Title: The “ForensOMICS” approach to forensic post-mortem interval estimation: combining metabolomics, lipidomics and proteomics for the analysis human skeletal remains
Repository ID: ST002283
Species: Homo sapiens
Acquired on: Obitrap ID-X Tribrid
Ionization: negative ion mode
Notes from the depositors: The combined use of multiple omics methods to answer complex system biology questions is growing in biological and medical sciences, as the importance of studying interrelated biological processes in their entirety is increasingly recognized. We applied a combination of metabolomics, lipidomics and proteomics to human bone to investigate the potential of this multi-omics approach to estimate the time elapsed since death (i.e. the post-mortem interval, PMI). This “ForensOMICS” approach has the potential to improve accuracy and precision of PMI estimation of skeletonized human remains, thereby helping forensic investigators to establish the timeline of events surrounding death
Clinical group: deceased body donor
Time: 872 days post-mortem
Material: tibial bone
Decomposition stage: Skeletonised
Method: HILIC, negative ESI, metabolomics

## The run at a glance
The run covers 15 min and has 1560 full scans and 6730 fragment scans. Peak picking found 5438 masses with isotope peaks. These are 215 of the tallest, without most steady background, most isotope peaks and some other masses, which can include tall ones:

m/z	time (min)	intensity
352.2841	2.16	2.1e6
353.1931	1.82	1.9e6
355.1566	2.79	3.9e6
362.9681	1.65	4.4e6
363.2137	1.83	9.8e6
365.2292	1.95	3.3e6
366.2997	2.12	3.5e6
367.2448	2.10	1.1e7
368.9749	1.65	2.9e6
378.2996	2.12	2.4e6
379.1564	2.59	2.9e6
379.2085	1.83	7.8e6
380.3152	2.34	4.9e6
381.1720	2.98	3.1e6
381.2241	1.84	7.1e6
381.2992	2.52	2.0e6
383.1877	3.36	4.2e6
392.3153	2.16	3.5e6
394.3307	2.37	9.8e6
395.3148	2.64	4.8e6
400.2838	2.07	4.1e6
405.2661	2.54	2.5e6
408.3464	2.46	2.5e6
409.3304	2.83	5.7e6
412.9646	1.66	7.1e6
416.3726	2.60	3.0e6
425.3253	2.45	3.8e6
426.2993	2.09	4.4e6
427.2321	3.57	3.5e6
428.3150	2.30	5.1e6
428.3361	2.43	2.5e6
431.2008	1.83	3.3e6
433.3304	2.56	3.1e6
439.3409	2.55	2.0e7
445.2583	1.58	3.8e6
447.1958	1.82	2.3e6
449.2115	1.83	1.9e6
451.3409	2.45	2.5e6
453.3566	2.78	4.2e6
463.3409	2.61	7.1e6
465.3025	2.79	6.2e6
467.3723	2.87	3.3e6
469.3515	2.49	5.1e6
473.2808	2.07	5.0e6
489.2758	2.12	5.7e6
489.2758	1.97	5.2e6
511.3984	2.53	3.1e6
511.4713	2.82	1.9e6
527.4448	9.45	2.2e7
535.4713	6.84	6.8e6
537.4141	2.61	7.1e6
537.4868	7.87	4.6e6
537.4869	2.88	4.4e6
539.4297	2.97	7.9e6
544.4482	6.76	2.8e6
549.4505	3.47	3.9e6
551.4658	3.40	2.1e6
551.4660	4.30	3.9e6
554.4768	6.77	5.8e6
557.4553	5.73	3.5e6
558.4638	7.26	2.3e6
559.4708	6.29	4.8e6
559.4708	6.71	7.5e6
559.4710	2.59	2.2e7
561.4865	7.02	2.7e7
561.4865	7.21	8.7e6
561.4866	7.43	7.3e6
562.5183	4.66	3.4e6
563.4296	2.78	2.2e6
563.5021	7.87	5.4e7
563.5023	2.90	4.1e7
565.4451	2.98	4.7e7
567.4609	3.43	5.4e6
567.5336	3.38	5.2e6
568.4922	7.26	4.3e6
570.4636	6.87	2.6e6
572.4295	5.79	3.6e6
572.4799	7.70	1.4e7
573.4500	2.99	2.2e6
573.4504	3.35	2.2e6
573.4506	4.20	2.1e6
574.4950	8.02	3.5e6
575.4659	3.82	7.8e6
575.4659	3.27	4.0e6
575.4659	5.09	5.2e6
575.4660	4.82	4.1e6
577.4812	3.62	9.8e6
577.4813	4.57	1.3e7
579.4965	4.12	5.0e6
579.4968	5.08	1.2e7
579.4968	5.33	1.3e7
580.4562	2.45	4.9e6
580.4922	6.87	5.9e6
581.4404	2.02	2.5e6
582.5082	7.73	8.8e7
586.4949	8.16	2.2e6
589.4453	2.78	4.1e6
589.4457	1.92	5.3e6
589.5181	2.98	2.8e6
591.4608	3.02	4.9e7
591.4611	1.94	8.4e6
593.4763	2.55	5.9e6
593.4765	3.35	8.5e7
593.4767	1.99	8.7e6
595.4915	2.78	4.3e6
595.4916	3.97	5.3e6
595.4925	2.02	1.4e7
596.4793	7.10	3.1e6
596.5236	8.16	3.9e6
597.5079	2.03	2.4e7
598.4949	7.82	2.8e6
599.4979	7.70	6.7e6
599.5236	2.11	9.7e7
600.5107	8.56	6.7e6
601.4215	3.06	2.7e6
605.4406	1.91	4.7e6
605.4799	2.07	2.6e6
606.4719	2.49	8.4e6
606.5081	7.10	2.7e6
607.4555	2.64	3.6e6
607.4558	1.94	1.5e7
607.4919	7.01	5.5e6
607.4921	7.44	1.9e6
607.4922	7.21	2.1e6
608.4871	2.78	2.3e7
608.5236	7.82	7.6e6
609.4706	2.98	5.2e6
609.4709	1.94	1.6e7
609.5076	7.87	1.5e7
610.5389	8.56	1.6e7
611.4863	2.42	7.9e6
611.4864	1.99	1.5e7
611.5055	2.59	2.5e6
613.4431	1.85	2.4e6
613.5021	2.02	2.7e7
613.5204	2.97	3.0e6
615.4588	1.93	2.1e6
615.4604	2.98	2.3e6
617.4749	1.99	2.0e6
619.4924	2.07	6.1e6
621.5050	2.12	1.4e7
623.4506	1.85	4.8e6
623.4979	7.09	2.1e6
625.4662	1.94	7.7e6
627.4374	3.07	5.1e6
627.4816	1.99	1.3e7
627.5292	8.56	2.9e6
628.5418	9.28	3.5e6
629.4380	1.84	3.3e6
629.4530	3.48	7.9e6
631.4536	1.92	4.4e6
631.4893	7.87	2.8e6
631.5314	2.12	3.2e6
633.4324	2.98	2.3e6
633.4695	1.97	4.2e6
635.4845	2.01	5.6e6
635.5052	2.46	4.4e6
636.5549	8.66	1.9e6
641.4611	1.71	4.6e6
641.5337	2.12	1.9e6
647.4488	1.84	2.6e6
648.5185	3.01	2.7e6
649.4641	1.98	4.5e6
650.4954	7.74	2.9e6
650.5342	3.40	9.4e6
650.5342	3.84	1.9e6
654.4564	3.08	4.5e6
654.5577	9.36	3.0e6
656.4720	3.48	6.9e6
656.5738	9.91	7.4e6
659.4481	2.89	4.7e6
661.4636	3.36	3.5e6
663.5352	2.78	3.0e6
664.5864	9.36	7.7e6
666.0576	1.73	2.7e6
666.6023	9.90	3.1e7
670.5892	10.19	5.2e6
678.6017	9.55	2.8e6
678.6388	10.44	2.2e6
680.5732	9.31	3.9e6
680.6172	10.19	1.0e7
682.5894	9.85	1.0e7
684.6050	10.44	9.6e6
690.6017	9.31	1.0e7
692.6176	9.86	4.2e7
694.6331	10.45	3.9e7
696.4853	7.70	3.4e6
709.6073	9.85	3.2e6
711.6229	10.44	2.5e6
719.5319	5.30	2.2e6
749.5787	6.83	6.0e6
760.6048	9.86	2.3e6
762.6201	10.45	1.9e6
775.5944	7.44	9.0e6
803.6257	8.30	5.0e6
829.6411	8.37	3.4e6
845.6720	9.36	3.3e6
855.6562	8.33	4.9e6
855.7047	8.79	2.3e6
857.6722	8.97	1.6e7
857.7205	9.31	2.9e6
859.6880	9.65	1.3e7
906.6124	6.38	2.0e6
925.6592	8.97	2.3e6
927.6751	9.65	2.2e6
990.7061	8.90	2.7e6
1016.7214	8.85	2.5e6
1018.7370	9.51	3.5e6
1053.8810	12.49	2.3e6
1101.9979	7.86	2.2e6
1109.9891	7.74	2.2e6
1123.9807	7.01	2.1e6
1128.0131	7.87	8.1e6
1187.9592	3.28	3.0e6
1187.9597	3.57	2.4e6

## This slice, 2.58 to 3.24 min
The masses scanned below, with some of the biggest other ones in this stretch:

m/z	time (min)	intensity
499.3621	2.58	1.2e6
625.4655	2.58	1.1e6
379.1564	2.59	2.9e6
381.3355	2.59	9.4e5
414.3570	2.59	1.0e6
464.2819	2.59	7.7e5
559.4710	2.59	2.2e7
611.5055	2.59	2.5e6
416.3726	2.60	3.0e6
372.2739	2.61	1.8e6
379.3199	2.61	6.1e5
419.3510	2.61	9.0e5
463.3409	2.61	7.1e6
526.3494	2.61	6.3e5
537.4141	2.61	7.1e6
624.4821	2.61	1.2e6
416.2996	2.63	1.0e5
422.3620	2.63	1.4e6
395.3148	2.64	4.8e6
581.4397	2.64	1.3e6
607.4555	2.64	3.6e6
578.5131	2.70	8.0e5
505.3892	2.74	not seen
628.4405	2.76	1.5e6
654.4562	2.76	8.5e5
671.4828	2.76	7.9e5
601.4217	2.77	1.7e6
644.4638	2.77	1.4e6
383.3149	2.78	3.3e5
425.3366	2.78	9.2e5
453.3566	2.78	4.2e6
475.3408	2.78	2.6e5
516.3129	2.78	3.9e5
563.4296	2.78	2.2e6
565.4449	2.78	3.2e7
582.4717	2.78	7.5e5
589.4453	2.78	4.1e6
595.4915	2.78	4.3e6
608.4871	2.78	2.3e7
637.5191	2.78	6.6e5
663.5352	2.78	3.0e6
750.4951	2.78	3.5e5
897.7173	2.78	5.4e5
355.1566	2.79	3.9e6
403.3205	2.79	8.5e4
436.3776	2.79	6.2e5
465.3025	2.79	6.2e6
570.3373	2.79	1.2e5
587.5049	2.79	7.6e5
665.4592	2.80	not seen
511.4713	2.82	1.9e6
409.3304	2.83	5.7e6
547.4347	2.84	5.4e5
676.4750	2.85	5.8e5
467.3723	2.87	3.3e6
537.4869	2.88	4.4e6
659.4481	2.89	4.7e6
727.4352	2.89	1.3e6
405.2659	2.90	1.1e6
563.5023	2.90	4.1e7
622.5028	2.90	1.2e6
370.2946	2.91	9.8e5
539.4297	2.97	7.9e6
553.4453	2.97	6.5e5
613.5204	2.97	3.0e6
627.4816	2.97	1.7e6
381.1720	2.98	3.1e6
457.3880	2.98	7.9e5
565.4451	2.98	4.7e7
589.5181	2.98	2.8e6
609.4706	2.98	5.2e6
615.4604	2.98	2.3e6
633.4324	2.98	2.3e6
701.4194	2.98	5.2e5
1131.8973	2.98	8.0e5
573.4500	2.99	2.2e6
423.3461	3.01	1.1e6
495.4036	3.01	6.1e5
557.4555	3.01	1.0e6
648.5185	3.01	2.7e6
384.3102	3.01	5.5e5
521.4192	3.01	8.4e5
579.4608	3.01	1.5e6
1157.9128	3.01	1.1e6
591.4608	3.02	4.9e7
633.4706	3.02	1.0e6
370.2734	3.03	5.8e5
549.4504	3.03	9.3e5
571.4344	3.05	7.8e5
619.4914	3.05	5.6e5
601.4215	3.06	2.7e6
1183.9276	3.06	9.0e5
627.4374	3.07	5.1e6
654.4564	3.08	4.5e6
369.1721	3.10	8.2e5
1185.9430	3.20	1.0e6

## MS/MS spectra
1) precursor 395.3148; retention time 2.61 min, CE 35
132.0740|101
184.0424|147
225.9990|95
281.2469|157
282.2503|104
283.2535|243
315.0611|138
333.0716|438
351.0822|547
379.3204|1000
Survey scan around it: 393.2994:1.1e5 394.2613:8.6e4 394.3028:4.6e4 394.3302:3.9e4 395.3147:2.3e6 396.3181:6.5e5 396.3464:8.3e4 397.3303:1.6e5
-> Ion formula probably C24H43O4-. A better scan would help confirm this. Much of the strong signal is not assigned to this ion.

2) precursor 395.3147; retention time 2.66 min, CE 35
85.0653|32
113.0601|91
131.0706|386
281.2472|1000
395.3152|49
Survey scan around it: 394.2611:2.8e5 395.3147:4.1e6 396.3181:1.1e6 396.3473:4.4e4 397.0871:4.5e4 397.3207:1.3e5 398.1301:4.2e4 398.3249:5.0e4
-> Ion C24H43O4-, likely [M-H]- of C24H44O4; structure open. Likely class: Fatty Acyls.
Peaks: m/z 113.0601 C6H9O2- | m/z 131.0706 C6H11O3- | m/z 281.2472 C18H33O2- | m/z 395.3152 C24H43O4- (precursor)

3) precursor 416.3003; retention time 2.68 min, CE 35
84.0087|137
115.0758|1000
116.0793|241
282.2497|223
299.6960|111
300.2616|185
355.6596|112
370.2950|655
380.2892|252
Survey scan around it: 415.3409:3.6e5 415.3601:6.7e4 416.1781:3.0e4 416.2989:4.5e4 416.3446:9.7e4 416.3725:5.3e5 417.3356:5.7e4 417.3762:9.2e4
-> Ion formula probably C22H42NO6-. A better scan would help confirm this. The spectrum may be mixed.
Peaks: m/z 84.0087 C3H2NO2- | m/z 115.0758 C6H11O2- | m/z 370.2950 C21H40NO4-

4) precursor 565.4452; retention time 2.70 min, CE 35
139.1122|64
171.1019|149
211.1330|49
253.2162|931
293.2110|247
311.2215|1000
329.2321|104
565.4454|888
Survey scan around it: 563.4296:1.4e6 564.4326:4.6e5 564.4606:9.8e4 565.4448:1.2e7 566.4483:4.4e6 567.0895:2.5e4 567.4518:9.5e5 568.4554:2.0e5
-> The ion is C34H61O6-. Likely class: Fatty Acyls.
Peaks: m/z 139.1122 C9H15O- | m/z 171.1019 C9H15O3- | m/z 211.1330 C12H19O3- | m/z 253.2162 C16H29O2- | m/z 293.2110 C18H29O3- | m/z 311.2215 C18H31O4- | m/z 329.2321 C18H33O5- | m/z 565.4454 C34H61O6- (precursor)

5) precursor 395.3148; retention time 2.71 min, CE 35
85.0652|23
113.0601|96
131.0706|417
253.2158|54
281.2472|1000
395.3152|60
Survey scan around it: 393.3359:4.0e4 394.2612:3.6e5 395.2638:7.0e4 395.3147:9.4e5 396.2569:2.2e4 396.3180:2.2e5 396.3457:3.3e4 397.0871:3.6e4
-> Ion C24H43O4-, likely [M-H]- of C24H44O4; structure open. Likely class: Fatty Acyls.
Peaks: m/z 113.0601 C6H9O2- | m/z 131.0706 C6H11O3- | m/z 253.2158 C16H29O2- | m/z 281.2472 C18H33O2- | m/z 395.3152 C24H43O4- (precursor)

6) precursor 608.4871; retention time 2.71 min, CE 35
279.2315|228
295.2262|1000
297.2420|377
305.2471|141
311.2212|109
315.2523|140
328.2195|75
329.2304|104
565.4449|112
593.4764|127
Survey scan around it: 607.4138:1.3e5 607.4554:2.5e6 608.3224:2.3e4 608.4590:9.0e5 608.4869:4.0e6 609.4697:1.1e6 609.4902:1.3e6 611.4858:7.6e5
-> Formula candidates: C36H66NO6- 0.72. If right, neutral C36H67NO6, [M-H]-. If C36H66NO6-: fragment formulas: 565.4449 C34H61O6-, 329.2304 C18H33O5-, 315.2523 C18H35O4-, 311.2212 C18H31O4-, 305.2471 C20H33O2-, 297.2420 C18H33O3-, 295.2262 C18H31O3-, 279.2315 C18H31O2-.

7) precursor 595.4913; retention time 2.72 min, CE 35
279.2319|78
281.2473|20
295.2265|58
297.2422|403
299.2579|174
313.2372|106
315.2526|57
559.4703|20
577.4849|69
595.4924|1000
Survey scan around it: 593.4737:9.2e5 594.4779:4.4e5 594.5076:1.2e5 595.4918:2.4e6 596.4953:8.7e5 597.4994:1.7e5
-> The ion is C36H67O6-. Likely class: Fatty Acyls.
Peaks: m/z 279.2319 C18H31O2- | m/z 281.2473 C18H33O2- | m/z 295.2265 C18H31O3- | m/z 297.2422 C18H33O3- | m/z 299.2579 C18H35O3- | m/z 313.2372 C18H33O4- | m/z 315.2526 C18H35O4- | m/z 559.4703 C36H63O4- | m/z 577.4849 C36H65O5- | m/z 595.4924 C36H67O6- (precursor)

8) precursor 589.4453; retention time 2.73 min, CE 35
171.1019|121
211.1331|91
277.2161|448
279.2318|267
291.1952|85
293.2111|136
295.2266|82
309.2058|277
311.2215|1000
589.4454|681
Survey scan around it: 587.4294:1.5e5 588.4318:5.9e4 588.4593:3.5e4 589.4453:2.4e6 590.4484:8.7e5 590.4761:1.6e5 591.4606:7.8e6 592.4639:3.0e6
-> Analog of *OC(C=CCC=CCCCCC)CCCCCCC(=O)O with * = one 16:1 acyl chain; mass difference +58.0055, +C2H2O2. (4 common, 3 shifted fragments) That gives C36H62O6 ([M-H]-). The scaffold is a hypothesis.
Peaks: m/z 171.1019 C9H15O3- | m/z 277.2161 C18H29O2- | m/z 279.2318 C18H31O2- | m/z 295.2266 C18H31O3- | m/z 309.2058 C18H29O4- | m/z 311.2215 C18H31O4- | m/z 589.4454 C36H61O6- (precursor)

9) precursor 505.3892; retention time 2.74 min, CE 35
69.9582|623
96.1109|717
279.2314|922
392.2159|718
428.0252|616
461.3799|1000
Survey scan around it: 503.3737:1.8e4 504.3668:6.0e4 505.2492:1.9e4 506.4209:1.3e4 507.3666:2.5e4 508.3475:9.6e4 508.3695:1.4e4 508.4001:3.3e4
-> Ion formula probably C31H53O5-. Much of the strong signal is not assigned to this ion.

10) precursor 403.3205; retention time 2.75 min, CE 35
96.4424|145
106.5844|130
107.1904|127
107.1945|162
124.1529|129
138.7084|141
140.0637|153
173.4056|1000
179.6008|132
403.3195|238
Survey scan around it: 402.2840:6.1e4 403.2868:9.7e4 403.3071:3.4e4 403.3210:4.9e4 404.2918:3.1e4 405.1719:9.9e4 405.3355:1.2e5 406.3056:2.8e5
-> Ion formula probably C26H43O3-. Another ion of the same compound would help confirm this. Much of the strong signal is not assigned to this ion. The spectrum may be mixed.

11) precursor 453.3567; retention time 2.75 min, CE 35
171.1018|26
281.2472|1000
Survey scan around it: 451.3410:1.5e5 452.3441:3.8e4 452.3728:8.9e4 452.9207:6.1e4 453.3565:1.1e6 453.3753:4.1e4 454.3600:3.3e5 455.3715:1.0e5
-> The ion is C27H49O5-.
Peaks: m/z 281.2472 C18H33O2-

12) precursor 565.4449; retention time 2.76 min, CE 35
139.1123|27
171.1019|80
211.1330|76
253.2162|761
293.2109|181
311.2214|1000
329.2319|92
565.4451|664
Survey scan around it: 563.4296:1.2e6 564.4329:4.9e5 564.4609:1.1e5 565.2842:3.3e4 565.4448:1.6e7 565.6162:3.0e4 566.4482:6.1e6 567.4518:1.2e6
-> The ion is C34H61O6-. Likely class: Fatty Acyls.
Peaks: m/z 171.1019 C9H15O3- | m/z 211.1330 C12H19O3- | m/z 253.2162 C16H29O2- | m/z 293.2109 C18H29O3- | m/z 311.2214 C18H31O4- | m/z 329.2319 C18H33O5- | m/z 565.4451 C34H61O6- (precursor)

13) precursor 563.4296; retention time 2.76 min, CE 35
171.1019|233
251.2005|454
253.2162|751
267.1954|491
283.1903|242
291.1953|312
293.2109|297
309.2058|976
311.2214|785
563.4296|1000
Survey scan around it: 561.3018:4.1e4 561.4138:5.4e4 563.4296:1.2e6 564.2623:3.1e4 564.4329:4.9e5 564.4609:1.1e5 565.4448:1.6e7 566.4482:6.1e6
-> Ion C34H59O6-, likely [M-H]- of C34H60O6; structure open.
Peaks: m/z 171.1019 C9H15O3- | m/z 251.2005 C16H27O2- | m/z 253.2162 C16H29O2- | m/z 267.1954 C16H27O3- | m/z 283.1903 C16H27O4- | m/z 291.1953 C18H27O3- | m/z 293.2109 C18H29O3- | m/z 309.2058 C18H29O4- | m/z 311.2214 C18H31O4- | m/z 563.4296 C34H59O6- (precursor)

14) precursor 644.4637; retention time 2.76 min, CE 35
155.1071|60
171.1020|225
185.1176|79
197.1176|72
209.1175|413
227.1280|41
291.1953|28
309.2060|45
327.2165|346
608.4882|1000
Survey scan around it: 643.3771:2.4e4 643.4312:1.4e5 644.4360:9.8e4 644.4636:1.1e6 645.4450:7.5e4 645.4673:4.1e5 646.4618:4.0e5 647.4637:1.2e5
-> Formula candidates: C36H67ClNO6- 0.09. Losses from the precursor: HCl to 608.4882.

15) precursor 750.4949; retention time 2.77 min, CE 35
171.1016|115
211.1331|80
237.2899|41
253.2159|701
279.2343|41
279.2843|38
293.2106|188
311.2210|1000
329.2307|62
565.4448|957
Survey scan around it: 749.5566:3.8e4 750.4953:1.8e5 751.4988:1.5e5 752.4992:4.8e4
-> Formula candidates: C45H68NO8- 0.49.

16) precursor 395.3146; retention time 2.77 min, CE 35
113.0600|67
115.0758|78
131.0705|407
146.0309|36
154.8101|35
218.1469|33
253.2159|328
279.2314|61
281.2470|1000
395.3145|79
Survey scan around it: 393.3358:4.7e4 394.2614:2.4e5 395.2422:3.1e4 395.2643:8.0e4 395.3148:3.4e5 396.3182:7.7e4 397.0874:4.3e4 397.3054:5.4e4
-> Ion C24H43O4-, likely [M-H]- of C24H44O4; structure open. Likely class: Fatty Acyls.
Peaks: m/z 113.0600 C6H9O2- | m/z 115.0758 C6H11O2- | m/z 131.0705 C6H11O3- | m/z 253.2159 C16H29O2- | m/z 279.2314 C18H31O2- | m/z 281.2470 C18H33O2- | m/z 395.3145 C24H43O4- (precursor)

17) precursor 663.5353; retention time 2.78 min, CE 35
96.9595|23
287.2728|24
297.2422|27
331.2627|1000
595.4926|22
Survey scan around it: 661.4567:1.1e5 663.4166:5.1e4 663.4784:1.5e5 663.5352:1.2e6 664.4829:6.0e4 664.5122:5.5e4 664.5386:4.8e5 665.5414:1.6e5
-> The ion is C44H71O4-. Likely class: Fatty Acyls.
Peaks: m/z 331.2627 C22H35O2-

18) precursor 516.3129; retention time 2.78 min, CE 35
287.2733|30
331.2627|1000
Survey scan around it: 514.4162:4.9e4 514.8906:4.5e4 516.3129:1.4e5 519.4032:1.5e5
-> Formula candidates: C26H46NO9- 0.10.

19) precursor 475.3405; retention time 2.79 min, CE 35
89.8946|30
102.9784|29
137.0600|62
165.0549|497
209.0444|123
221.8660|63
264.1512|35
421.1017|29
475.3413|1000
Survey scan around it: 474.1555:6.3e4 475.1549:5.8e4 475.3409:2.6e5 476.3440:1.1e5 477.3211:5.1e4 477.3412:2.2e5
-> The ion is C29H47O5-.
Peaks: m/z 137.0600 C8H9O2- | m/z 165.0549 C9H9O3- | m/z 209.0444 C10H9O5- | m/z 475.3413 C29H47O5- (precursor)

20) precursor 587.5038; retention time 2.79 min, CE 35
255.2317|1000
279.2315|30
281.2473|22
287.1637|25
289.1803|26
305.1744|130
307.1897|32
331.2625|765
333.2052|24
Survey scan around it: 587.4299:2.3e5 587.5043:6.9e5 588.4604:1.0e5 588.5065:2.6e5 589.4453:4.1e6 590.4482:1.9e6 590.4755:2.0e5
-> The ion is C38H67O4-.
Peaks: m/z 255.2317 C16H31O2- | m/z 305.1744 C18H25O4- | m/z 331.2625 C22H35O2-

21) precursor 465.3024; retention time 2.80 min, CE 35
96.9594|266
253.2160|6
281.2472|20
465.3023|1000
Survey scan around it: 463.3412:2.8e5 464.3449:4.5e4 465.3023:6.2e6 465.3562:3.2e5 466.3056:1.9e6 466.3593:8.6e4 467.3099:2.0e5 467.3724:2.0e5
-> Ion C27H45O4S-, likely [M-H]- of C27H46O4S; structure open. Likely class: Steroids and steroid derivatives.
Peaks: m/z 96.9594 HO4S- | m/z 281.2472 C18H33O2- | m/z 465.3023 C27H45O4S- (precursor)
Structure candidates for C27H46O4S [M-H]-, most likely first: cholesterol sulfate, CC(C)CCCC(C)C1CCC2C3CC=C4CC(OS(=O)(=O)O)CCC4(C)C3CCC12C, p=32% | CC(C)CCCC(C)C1CCC2C3CC=C4CCCC(OS(=O)(=O)O)C4(C)C3CCC12C, p=7% | CC(CCC(C)(C)C)C1CCC2C3CC=C4CC(OS(=O)(=O)O)CCC4(C)C3CCC12C, p=7% | CC(C)CCCC(C)C1CC2C3CC=C4CC(OS(=O)(=O)O)CCC4(C)C3CCC2(C)C1, p=7% | CC(C)CCCC(C)C1CCC2C3CC=C4C(OS(=O)(=O)O)CCCC4(C)C3CCC12C, p=3% | none of these, p=44%

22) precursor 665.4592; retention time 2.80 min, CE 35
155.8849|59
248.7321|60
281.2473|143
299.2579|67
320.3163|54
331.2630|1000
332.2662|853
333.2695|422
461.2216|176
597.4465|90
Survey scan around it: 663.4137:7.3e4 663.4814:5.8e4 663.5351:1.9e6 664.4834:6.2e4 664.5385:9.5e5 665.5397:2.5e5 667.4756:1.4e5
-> Ion formula probably C38H65O9-. A better scan would help confirm this. Much of the strong signal is not assigned to this ion.

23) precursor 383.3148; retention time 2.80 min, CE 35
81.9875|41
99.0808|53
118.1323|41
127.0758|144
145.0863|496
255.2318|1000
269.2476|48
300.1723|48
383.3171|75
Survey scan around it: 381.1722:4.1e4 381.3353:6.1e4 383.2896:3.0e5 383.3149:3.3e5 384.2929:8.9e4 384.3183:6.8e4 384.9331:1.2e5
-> Ion C23H43O4-, likely [M-H]- of C23H44O4; structure open. Likely class: Fatty Acyls.
Peaks: m/z 99.0808 C6H11O- | m/z 127.0758 C7H11O2- | m/z 145.0863 C7H13O3- | m/z 255.2318 C16H31O2- | m/z 269.2476 C17H33O2- | m/z 383.3171 C23H43O4- (precursor)
Structure candidates for C23H44O4 [M-H]-, most likely first: CCCCCCCCCCCCCCCC(=O)OC(CCCCC)C(=O)O (in silico), p=6% | 5-hexadecanoyloxyheptanoic acid, CCCCCCCCCCCCCCCC(=O)OC(CC)CCCC(=O)O, p=5% | CCCCCCCCCCCCCCCC(=O)OCCCCCCC(=O)O (in silico), p=3% | none of these, p=86%

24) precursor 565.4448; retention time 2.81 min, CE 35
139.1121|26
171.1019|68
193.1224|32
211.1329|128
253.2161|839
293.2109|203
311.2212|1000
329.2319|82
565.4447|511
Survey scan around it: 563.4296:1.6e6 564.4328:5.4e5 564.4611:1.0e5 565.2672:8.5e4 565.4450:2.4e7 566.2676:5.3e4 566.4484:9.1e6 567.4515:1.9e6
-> The ion is C34H61O6-. Likely class: Fatty Acyls.
Peaks: m/z 171.1019 C9H15O3- | m/z 211.1329 C12H19O3- | m/z 253.2161 C16H29O2- | m/z 293.2109 C18H29O3- | m/z 311.2212 C18H31O4- | m/z 329.2319 C18H33O5- | m/z 565.4447 C34H61O6- (precursor)

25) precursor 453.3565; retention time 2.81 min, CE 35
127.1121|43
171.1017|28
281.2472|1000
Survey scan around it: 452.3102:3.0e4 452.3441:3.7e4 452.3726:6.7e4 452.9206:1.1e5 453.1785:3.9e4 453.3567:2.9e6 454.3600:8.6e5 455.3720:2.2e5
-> The ion is C27H49O5-.
Peaks: m/z 127.1121 C8H15O- | m/z 281.2472 C18H33O2-

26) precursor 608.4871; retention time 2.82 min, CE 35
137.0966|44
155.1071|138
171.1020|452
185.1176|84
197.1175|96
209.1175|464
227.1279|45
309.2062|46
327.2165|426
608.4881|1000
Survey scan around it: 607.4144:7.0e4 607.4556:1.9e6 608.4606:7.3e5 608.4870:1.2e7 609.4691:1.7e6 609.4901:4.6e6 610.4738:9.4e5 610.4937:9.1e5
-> Formula candidates: C36H66NO6- 0.65. If C36H66NO6-: assigned ions: 327.2165 C18H31O5-, 309.2062 C18H29O4-, 227.1279 C12H19O4-, 209.1175 C12H17O3-, 197.1175 C11H17O3-, 185.1176 C10H17O3-, 171.1020 C9H15O3-, 155.1071 C9H15O2-, 137.0966 C9H13O-.

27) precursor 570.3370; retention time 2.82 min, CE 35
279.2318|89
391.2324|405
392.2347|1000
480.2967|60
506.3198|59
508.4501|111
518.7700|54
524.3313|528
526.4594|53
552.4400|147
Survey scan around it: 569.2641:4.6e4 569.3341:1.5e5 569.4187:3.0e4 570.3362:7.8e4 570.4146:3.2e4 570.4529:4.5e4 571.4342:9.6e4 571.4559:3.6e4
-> Ion formula probably C26H53NO10P-. Another ion of the same compound would help confirm this.
Peaks: m/z 279.2318 C18H31O2- | m/z 480.2967 C26H42NO7- | m/z 506.3198 C25H49NO7P- | m/z 524.3313 C25H51NO8P-

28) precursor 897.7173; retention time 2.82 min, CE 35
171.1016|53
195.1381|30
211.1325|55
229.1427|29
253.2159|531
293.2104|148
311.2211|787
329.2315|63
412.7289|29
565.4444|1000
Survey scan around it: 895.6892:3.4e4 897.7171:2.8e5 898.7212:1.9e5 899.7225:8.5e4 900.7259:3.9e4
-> Ion formula probably C56H97O8-.
Peaks: m/z 171.1016 C9H15O3- | m/z 211.1325 C12H19O3- | m/z 253.2159 C16H29O2- | m/z 293.2104 C18H29O3- | m/z 311.2211 C18H31O4- | m/z 329.2315 C18H33O5- | m/z 565.4444 C34H61O6-

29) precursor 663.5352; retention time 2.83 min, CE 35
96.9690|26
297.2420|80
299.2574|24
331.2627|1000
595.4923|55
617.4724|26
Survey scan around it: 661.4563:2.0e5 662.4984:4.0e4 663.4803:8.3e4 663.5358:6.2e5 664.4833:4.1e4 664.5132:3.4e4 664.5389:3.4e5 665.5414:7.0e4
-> The ion is C44H71O4-. Likely class: Fatty Acyls.
Peaks: m/z 297.2420 C18H33O3- | m/z 331.2627 C22H35O2-

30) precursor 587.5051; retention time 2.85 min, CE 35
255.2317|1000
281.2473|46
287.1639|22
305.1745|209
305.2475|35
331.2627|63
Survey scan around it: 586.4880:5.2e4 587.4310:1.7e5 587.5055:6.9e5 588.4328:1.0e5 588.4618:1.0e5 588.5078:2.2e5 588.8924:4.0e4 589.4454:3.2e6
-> [M-H]- of C38H68O4; a weak lead is 9-hexadecanoyloxydocosa-10,13,16-trienoic acid, CCCCCC=CCC=CCC=CC(CCCCCCCC(=O)O)OC(=O)CCCCCCCCCCCCCCC or something close to it.
Peaks: m/z 255.2317 C16H31O2- | m/z 281.2473 C18H33O2- | m/z 305.1745 C18H25O4- | m/z 331.2627 C22H35O2-
Structure candidates for C38H68O4 [M-H]-, most likely first: 9-hexadecanoyloxydocosa-10,13,16-trienoic acid, CCCCCC=CCC=CCC=CC(CCCCCCCC(=O)O)OC(=O)CCCCCCCCCCCCCCC, p=41% | none of these, p=59%

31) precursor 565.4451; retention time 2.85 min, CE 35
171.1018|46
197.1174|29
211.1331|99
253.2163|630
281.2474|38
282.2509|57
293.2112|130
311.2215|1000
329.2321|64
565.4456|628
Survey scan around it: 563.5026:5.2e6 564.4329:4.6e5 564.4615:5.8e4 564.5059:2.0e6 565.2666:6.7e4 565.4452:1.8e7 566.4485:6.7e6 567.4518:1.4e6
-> The ion is C34H61O6-. Likely class: Fatty Acyls.
Peaks: m/z 171.1018 C9H15O3- | m/z 211.1331 C12H19O3- | m/z 253.2163 C16H29O2- | m/z 293.2112 C18H29O3- | m/z 311.2215 C18H31O4- | m/z 329.2321 C18H33O5- | m/z 565.4456 C34H61O6- (precursor)

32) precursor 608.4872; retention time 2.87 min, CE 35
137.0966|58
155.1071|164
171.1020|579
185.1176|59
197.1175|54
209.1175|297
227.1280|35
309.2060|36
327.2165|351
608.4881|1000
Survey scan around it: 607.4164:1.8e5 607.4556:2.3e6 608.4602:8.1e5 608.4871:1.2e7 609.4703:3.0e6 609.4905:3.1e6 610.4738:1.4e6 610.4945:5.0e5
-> Formula candidates: C36H66NO6- 0.65. If right, neutral C36H67NO6, [M-H]-. If C36H66NO6-: assigned product ions: 327.2165 C18H31O5-, 309.2060 C18H29O4-, 227.1280 C12H19O4-, 209.1175 C12H17O3-, 197.1175 C11H17O3-, 185.1176 C10H17O3-, 171.1020 C9H15O3-, 155.1071 C9H15O2-, 137.0966 C9H13O-.

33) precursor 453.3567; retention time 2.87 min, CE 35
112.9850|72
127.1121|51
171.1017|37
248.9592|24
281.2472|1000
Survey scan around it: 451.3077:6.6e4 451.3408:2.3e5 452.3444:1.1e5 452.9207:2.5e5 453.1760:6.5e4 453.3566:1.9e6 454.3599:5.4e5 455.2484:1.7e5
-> The ion is C27H49O5-.
Peaks: m/z 127.1121 C8H15O- | m/z 281.2472 C18H33O2-

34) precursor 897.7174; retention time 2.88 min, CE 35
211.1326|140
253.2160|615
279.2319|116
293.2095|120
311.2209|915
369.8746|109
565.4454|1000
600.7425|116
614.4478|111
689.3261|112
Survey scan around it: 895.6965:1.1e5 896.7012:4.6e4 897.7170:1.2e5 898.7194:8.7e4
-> Ion formula probably C56H97O8-.
Peaks: m/z 211.1326 C12H19O3- | m/z 253.2160 C16H29O2- | m/z 279.2319 C18H31O2- | m/z 293.2095 C18H29O3- | m/z 311.2209 C18H31O4- | m/z 565.4454 C34H61O6-

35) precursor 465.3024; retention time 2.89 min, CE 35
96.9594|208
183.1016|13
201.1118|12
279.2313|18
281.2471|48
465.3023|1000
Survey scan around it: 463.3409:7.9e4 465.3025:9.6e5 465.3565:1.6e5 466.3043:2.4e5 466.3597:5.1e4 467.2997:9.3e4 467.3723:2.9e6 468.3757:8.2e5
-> [M-H]- of C27H46O4S; a weak lead is cholesterol sulfate, CC(C)CCCC(C)C1CCC2C3CC=C4CC(OS(=O)(=O)O)CCC4(C)C3CCC12C or something close to it. Likely class: Steroids and steroid derivatives. A better scan would help confirm this.
Peaks: m/z 96.9594 HO4S- | m/z 183.1016 C10H15O3- | m/z 201.1118 C10H17O4- | m/z 279.2313 C18H31O2- | m/z 281.2471 C18H33O2- | m/z 465.3023 C27H45O4S- (precursor)
Structure candidates for C27H46O4S [M-H]-, most likely first: cholesterol sulfate, CC(C)CCCC(C)C1CCC2C3CC=C4CC(OS(=O)(=O)O)CCC4(C)C3CCC12C, p=42% | CC(CCC(C)(C)C)C1CCC2C3CC=C4CC(OS(=O)(=O)O)CCC4(C)C3CCC12C, p=6% | CC(C)CCCC(C)C1CC2C3CC=C4CC(OS(=O)(=O)O)CCC4(C)C3CCC2(C)C1, p=4% | 5a-cholest-7-en-3b-ol sulfate, CC(C)CCCC(C)C1CCC2C3=CCC4CC(OS(=O)(=O)O)CCC4(C)C3CCC21C, p=4% | none of these, p=44%

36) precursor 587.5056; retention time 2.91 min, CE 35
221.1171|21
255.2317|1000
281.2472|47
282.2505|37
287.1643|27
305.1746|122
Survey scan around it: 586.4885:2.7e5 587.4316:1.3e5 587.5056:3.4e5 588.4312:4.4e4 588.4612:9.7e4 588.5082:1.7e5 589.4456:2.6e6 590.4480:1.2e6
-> [M-H]- of C38H68O4; a weak lead is 9-hexadecanoyloxydocosa-10,13,16-trienoic acid, CCCCCC=CCC=CCC=CC(CCCCCCCC(=O)O)OC(=O)CCCCCCCCCCCCCCC or something close to it.
Peaks: m/z 255.2317 C16H31O2- | m/z 281.2472 C18H33O2- | m/z 305.1746 C18H25O4-
Structure candidates for C38H68O4 [M-H]-, most likely first: 9-hexadecanoyloxydocosa-10,13,16-trienoic acid, CCCCCC=CCC=CCC=CC(CCCCCCCC(=O)O)OC(=O)CCCCCCCCCCCCCCC, p=41% | none of these, p=59%

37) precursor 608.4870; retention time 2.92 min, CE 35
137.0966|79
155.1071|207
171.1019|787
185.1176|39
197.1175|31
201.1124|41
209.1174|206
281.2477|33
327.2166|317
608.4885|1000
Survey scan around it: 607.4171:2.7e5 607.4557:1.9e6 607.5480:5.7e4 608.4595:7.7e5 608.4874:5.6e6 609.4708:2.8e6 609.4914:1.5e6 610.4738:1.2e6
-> Formula candidates: C36H66NO6- 0.69. If right, neutral C36H67NO6, [M-H]-. If C36H66NO6-: assigned product ions: 327.2166 C18H31O5-, 281.2477 C18H33O2-, 209.1174 C12H17O3-, 201.1124 C10H17O4-, 185.1176 C10H17O3-, 171.1019 C9H15O3-, 155.1071 C9H15O2-, 137.0966 C9H13O-.

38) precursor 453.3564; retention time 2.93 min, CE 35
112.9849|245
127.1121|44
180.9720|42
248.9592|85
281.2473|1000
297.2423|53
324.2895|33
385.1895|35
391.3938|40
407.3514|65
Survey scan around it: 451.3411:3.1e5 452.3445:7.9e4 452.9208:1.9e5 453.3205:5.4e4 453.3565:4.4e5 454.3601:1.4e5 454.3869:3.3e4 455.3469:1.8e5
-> The ion is C27H49O5-.
Peaks: m/z 127.1121 C8H15O- | m/z 281.2473 C18H33O2- | m/z 297.2423 C18H33O3- | m/z 407.3514 C26H47O3-

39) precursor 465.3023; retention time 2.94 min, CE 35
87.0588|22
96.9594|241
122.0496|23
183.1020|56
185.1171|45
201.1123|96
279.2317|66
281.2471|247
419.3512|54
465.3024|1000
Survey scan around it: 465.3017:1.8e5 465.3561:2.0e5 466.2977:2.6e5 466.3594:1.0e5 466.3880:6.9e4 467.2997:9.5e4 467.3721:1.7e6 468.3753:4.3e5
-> [M-H]- of C27H46O4S; a weak lead is cholesterol sulfate, CC(C)CCCC(C)C1CCC2C3CC=C4CC(OS(=O)(=O)O)CCC4(C)C3CCC12C or something close to it. Likely class: Steroids and steroid derivatives. A better scan would help confirm this. The spectrum may be mixed.
Peaks: m/z 96.9594 HO4S- | m/z 183.1020 C10H15O3- | m/z 185.1171 C10H17O3- | m/z 201.1123 C10H17O4- | m/z 279.2317 C18H31O2- | m/z 281.2471 C18H33O2- | m/z 465.3024 C27H45O4S- (precursor)
Structure candidates for C27H46O4S [M-H]-, most likely first: cholesterol sulfate, CC(C)CCCC(C)C1CCC2C3CC=C4CC(OS(=O)(=O)O)CCC4(C)C3CCC12C, p=38% | CC(CCC(C)(C)C)C1CCC2C3CC=C4CC(OS(=O)(=O)O)CCC4(C)C3CCC12C, p=8% | CC(C)CCCC(C)C1CC2C3CC=C4CC(OS(=O)(=O)O)CCC4(C)C3CCC2(C)C1, p=5% | none of these, p=49%

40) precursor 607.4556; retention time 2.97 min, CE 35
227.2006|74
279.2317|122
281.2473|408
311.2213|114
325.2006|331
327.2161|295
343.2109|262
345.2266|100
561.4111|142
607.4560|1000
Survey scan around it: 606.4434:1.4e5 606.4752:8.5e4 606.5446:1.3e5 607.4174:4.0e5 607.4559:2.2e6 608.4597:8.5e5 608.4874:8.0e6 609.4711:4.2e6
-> Ion formula probably C36H63O7-.
Peaks: m/z 227.2006 C14H27O2- | m/z 279.2317 C18H31O2- | m/z 281.2473 C18H33O2- | m/z 311.2213 C18H31O4- | m/z 325.2006 C18H29O5- | m/z 327.2161 C18H31O5- | m/z 343.2109 C18H31O6- | m/z 345.2266 C18H33O6- | m/z 561.4111 C34H57O6- | m/z 607.4560 C36H63O7- (precursor)

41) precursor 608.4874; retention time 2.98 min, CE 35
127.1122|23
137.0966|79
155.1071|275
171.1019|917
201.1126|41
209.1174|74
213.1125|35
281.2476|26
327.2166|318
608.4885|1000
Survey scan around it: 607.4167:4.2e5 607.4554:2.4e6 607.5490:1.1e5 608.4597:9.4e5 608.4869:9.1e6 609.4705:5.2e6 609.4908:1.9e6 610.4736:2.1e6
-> Formula candidates: C36H66NO6- 0.75. If C36H66NO6-: fragments: 327.2166 C18H31O5-, 209.1174 C12H17O3-, 201.1126 C10H17O4-, 171.1019 C9H15O3-, 155.1071 C9H15O2-, 137.0966 C9H13O-.

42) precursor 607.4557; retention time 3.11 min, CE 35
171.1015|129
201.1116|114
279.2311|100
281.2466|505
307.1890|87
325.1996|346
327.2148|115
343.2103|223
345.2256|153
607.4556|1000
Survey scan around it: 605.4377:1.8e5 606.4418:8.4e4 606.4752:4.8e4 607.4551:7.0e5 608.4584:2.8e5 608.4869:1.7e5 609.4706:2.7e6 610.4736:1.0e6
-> Ion formula probably C36H63O7-.
Peaks: m/z 171.1015 C9H15O3- | m/z 201.1116 C10H17O4- | m/z 279.2311 C18H31O2- | m/z 281.2466 C18H33O2- | m/z 307.1890 C18H27O4- | m/z 325.1996 C18H29O5- | m/z 327.2148 C18H31O5- | m/z 343.2103 C18H31O6- | m/z 345.2256 C18H33O6- | m/z 607.4556 C36H63O7- (precursor)

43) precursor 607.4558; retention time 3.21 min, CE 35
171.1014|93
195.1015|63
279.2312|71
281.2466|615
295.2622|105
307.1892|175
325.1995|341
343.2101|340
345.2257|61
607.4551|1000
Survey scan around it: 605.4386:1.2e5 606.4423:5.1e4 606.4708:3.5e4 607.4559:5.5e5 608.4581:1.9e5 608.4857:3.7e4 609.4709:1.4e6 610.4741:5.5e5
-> Ion formula probably C36H63O7-.
Peaks: m/z 171.1014 C9H15O3- | m/z 195.1015 C11H15O3- | m/z 279.2312 C18H31O2- | m/z 281.2466 C18H33O2- | m/z 295.2622 C19H35O2- | m/z 307.1892 C18H27O4- | m/z 325.1995 C18H29O5- | m/z 343.2101 C18H31O6- | m/z 345.2257 C18H33O6- | m/z 607.4551 C36H63O7- (precursor)

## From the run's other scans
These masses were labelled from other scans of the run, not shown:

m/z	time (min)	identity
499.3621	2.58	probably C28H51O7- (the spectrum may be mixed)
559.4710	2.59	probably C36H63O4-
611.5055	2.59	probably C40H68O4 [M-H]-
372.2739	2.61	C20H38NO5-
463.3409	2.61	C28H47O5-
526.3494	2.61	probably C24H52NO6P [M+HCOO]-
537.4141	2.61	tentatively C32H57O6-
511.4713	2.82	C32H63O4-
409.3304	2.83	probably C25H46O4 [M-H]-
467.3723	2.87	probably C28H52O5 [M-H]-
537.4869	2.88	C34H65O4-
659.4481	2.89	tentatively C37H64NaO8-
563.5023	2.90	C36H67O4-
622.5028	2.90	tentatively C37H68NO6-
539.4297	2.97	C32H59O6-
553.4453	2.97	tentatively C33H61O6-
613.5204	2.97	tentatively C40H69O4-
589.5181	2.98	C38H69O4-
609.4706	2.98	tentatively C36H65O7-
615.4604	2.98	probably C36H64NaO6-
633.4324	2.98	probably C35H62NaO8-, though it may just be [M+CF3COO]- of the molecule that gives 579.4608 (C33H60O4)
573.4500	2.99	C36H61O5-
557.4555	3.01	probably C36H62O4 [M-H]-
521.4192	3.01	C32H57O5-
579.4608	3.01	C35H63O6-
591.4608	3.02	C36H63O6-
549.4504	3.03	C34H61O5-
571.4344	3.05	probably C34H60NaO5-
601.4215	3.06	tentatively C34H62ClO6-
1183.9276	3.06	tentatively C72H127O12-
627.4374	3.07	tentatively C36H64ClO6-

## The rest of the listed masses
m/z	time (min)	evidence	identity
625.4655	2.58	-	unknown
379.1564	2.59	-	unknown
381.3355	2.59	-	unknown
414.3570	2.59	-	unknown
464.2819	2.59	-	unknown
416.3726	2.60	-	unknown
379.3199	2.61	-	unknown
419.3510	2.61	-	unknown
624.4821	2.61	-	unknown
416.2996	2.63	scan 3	tentatively C22H42NO6- (the spectrum may be mixed)
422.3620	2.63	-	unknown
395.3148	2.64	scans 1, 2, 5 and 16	probably C24H44O4 [M-H]-
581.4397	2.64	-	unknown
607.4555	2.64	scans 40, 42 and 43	tentatively C36H63O7-
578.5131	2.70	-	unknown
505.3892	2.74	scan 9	tentatively C31H53O5- (the spectrum may be mixed) (not in the survey scan, so doubtful)
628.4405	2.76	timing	probably [M+NO3]- of the molecule that gives 565.4449 (C34H62O6)
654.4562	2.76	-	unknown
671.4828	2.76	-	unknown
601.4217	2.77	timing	probably [M+Cl]- of the molecule that gives 565.4449 (C34H62O6)
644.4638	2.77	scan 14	unknown
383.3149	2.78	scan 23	probably C23H44O4 [M-H]-
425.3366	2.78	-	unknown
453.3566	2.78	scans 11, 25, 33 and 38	C27H49O5-
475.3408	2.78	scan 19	C29H47O5-
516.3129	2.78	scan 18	unknown
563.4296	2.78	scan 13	probably C34H60O6 [M-H]-
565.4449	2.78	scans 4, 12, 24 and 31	C34H61O6-, which with 601.4217 and 628.4405 fits [M-H]- of C34H62O6
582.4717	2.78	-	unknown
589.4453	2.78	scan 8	probably C36H62O6 [M-H]-
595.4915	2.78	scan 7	C36H67O6-
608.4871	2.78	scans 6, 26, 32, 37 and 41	unknown
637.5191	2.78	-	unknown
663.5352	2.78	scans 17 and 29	C44H71O4-
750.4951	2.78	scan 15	unknown
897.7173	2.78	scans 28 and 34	tentatively C56H97O8-
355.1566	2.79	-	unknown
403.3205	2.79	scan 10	tentatively C26H43O3- (the spectrum may be mixed)
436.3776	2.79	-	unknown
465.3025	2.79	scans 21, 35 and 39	tentatively cholesterol sulfate or an isomer, C27H46O4S [M-H]-
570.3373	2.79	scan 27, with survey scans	probably an isotope peak of 569.3342, and not the ion that its scan alone suggests
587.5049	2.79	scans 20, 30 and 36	tentatively 9-hexadecanoyloxydocosa-10,13,16-trienoic acid or an isomer, C38H68O4 [M-H]-
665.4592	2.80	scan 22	tentatively C38H65O9- (the spectrum may be mixed) (not in the survey scan, so doubtful)
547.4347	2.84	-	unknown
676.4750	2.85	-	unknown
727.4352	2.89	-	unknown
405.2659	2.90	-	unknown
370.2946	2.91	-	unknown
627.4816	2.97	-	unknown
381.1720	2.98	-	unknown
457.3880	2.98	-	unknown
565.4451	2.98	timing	probably [M+HCOO]- of the molecule that gives 579.4608 (C33H60O4)
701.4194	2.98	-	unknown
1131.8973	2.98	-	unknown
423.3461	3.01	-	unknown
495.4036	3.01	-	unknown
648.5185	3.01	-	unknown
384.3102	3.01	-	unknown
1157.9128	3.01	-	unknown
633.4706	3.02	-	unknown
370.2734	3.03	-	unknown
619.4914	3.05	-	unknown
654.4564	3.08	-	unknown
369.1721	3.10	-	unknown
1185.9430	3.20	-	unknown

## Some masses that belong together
- At 2.78 min, 3 masses probably come from one molecule, C34H62O6: 565.4449 [M-H]-, 601.4217 [M+Cl]- and 628.4405 [M+NO3]-.
- At 3.01 min, 2 masses probably come from one molecule, C33H60O4: 579.4608 [M+CH3COO]- and 565.4451 [M+HCOO]-.